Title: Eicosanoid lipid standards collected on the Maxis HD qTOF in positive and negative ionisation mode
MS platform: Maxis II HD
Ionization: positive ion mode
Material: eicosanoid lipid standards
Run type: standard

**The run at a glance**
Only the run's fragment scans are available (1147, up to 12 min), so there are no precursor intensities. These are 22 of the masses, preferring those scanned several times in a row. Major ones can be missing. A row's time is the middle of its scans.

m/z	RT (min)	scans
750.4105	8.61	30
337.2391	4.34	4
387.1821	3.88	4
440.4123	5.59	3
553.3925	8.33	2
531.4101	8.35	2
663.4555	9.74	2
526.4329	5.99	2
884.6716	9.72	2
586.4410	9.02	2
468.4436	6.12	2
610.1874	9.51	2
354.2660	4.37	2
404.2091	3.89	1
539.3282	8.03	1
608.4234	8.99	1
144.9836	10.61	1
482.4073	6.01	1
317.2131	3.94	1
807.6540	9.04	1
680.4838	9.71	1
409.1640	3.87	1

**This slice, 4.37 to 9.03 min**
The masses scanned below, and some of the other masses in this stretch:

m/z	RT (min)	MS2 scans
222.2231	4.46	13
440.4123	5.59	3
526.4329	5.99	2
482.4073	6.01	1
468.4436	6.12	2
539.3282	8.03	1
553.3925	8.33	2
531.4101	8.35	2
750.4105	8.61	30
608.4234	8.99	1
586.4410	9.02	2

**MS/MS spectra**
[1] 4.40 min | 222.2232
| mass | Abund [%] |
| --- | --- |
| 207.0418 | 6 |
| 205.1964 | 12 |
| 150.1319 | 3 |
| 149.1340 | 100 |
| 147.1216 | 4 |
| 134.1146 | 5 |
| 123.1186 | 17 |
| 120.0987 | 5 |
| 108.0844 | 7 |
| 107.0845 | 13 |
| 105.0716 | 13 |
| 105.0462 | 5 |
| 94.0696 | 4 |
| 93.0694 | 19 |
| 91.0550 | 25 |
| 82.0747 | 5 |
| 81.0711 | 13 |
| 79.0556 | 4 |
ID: The ion is C15H28N+.
Assigned peaks: 79.0556 C6H7+ | 81.0711 C6H9+ | 91.0550 C7H7+ | 93.0694 C7H9+ | 105.0716 C8H9+ | 107.0845 C8H11+ | 123.1186 C9H15+ | 149.1340 C11H17+ | 205.1964 C15H25+

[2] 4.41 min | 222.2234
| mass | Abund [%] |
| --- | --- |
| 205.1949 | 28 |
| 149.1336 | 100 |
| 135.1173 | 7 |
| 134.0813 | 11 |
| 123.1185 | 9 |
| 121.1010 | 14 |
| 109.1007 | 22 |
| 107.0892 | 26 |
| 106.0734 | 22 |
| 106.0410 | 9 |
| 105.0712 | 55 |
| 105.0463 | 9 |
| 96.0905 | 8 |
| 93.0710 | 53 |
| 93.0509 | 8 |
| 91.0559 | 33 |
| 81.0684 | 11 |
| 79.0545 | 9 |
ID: The ion is C15H28N+.
Assigned peaks: 79.0545 C6H7+ | 91.0559 C7H7+ | 93.0710 C7H9+ | 105.0712 C8H9+ | 109.1007 C8H13+ | 121.1010 C9H13+ | 123.1185 C9H15+ | 135.1173 C10H15+ | 149.1336 C11H17+ | 205.1949 C15H25+

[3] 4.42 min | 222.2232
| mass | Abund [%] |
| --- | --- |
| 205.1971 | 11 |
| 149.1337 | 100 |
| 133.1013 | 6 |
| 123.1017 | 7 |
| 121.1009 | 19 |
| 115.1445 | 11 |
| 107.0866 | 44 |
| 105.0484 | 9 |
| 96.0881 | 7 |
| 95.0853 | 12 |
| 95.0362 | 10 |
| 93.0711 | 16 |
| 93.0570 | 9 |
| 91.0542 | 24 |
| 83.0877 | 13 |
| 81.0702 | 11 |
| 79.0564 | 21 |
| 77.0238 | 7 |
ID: The ion is C15H28N+.
Assigned peaks: 81.0702 C6H9+ | 83.0877 C6H11+ | 91.0542 C7H7+ | 93.0711 C7H9+ | 95.0853 C7H11+ | 107.0866 C8H11+ | 121.1009 C9H13+ | 149.1337 C11H17+ | 205.1971 C15H25+

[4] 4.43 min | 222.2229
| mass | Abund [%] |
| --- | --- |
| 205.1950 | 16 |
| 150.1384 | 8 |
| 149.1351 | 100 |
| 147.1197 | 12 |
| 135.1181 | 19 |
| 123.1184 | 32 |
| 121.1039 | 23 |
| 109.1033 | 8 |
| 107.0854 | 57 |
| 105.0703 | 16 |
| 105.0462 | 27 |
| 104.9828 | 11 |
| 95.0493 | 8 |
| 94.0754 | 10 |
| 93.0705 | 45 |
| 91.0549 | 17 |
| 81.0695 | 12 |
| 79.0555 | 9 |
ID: The ion is C15H28N+.
Assigned peaks: 79.0555 C6H7+ | 81.0695 C6H9+ | 91.0549 C7H7+ | 93.0705 C7H9+ | 105.0703 C8H9+ | 107.0854 C8H11+ | 109.1033 C8H13+ | 123.1184 C9H15+ | 135.1181 C10H15+ | 149.1351 C11H17+ | 205.1950 C15H25+

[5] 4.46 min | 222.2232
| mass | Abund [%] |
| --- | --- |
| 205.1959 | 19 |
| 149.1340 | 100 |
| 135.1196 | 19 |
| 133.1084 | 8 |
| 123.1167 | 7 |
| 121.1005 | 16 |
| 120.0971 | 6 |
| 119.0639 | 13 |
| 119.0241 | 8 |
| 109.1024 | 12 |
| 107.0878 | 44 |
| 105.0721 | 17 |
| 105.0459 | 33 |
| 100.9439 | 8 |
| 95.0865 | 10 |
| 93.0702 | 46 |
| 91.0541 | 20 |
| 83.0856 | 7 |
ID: The ion is C15H28N+.
Assigned peaks: 83.0856 C6H11+ | 91.0541 C7H7+ | 93.0702 C7H9+ | 95.0865 C7H11+ | 105.0721 C8H9+ | 107.0878 C8H11+ | 109.1024 C8H13+ | 121.1005 C9H13+ | 123.1167 C9H15+ | 149.1340 C11H17+ | 205.1959 C15H25+

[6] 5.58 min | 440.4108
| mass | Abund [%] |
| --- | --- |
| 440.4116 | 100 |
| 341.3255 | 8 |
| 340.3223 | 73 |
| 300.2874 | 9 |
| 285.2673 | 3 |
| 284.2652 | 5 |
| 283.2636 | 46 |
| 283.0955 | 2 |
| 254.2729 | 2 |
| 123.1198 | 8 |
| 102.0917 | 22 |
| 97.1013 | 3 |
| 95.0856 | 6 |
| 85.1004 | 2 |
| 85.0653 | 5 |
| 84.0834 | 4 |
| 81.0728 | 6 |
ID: Ion C27H54NO3+, likely [M+H]+ of C27H53NO3; structure open.
Assigned peaks: 85.0653 C5H9O+ | 95.0856 C7H11+ | 97.1013 C7H13+ | 102.0917 C5H12NO+ | 283.2636 C18H35O2+ | 340.3223 C21H42NO2+ | 440.4116 precursor
Candidates for C27H53NO3 [M+H]+, with the chance of each: CCCCCCCCCCCCCCCC(=O)OCCN1C(C)(C)CC(O)CC1(C)C (in silico), p=20% | not listed, p=80%

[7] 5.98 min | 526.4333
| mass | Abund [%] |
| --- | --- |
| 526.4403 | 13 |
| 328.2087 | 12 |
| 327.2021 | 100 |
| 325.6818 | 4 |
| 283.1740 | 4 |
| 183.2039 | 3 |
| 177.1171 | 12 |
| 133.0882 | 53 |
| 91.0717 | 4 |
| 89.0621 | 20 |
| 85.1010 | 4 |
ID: Ion C27H60NO8+, likely [M+NH4]+ of C27H56O8; structure open.
Assigned peaks: 327.2021 C14H31O8+ | 526.4403 precursor
Candidates for C27H56O8 [M+NH4]+, with the chance of each: CCCCCCCCCCCCCOCCOCCOCCOCCOCCOCCOCCO, p=19% | CCCCCCCCCCCC(C)OCCOCCOCCOCCOCCOCCOCCO (in silico), p=10% | not listed, p=71%

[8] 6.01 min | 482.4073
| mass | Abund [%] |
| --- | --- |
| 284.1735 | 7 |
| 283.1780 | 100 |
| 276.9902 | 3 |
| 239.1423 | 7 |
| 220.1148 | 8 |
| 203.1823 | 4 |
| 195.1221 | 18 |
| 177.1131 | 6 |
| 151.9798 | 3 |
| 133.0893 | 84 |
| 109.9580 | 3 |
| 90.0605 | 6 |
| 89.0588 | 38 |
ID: The ion is C25H56NO7+. Class: Organooxygen compounds.
Assigned peaks: 195.1221 C8H19O5+ | 203.1823 C15H23+ | 283.1780 C12H27O7+ | 284.1735 C11H26NO7+

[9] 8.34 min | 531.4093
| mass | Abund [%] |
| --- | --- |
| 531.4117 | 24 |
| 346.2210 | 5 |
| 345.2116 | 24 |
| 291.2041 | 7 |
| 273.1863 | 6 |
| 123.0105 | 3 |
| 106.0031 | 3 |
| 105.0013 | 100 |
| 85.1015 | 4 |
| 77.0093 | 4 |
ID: C30H58O5S, [M+H]+: CCCCCCCCCCCCOC(=O)CCSCCC(=O)OCCCCCCC(O)CCCCC or an isomer (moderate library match). Chain isomers are possible.
Assigned peaks: 85.1015 C6H13+ | 105.0013 C3H5O2S+ | 123.0105 C3H7O3S+ | 273.1863 C18H25O2+ | 345.2116 C18H33O4S+ | 531.4117 precursor

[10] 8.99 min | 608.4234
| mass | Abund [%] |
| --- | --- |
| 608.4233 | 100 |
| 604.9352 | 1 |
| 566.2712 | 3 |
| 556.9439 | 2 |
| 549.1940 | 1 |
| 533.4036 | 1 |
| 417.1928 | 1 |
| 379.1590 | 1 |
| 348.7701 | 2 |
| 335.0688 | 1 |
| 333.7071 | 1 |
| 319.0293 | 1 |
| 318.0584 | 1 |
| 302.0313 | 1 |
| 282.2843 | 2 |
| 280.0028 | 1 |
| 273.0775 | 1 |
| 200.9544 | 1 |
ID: Tentative composition C36H60NNaO3P+. Another ion of the same compound would help confirm this.

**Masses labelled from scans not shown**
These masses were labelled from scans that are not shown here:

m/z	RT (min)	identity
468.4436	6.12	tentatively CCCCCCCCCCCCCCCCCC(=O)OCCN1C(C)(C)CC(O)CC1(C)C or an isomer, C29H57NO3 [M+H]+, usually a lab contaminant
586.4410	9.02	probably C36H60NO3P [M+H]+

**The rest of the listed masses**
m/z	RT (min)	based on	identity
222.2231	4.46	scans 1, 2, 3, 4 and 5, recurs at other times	C15H28N+ (perhaps background, or a peak's tail)
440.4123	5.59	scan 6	probably C27H53NO3 [M+H]+
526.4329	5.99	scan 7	probably C27H56O8 [M+NH4]+
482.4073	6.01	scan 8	C25H56NO7+
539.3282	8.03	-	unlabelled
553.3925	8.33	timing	probably [M+Na]+ of the molecule that gives 531.4101 (tentatively CCCCCCCCCCCCOC(=O)CCSCCC(=O)OCCCCCCC(O)CCCCC or an isomer), usually a lab contaminant
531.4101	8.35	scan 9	tentatively CCCCCCCCCCCCOC(=O)CCSCCC(=O)OCCCCCCC(O)CCCCC or an isomer, C30H58O5S [M+H]+, usually a lab contaminant
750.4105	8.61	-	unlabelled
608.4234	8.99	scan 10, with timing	probably [M+Na]+ of the molecule that gives 586.4410 (C36H60NO3P)

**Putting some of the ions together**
- At 8.35 min, 2 masses probably come from one molecule, tentatively CCCCCCCCCCCCOC(=O)CCSCCC(=O)OCCCCCCC(O)CCCCC or an isomer (C30H58O5S), usually a lab contaminant: 531.4101 [M+H]+ and 553.3925 [M+Na]+.
- At 9.02 min, 2 masses probably come from one molecule, C36H60NO3P: 586.4410 [M+H]+ and 608.4234 [M+Na]+.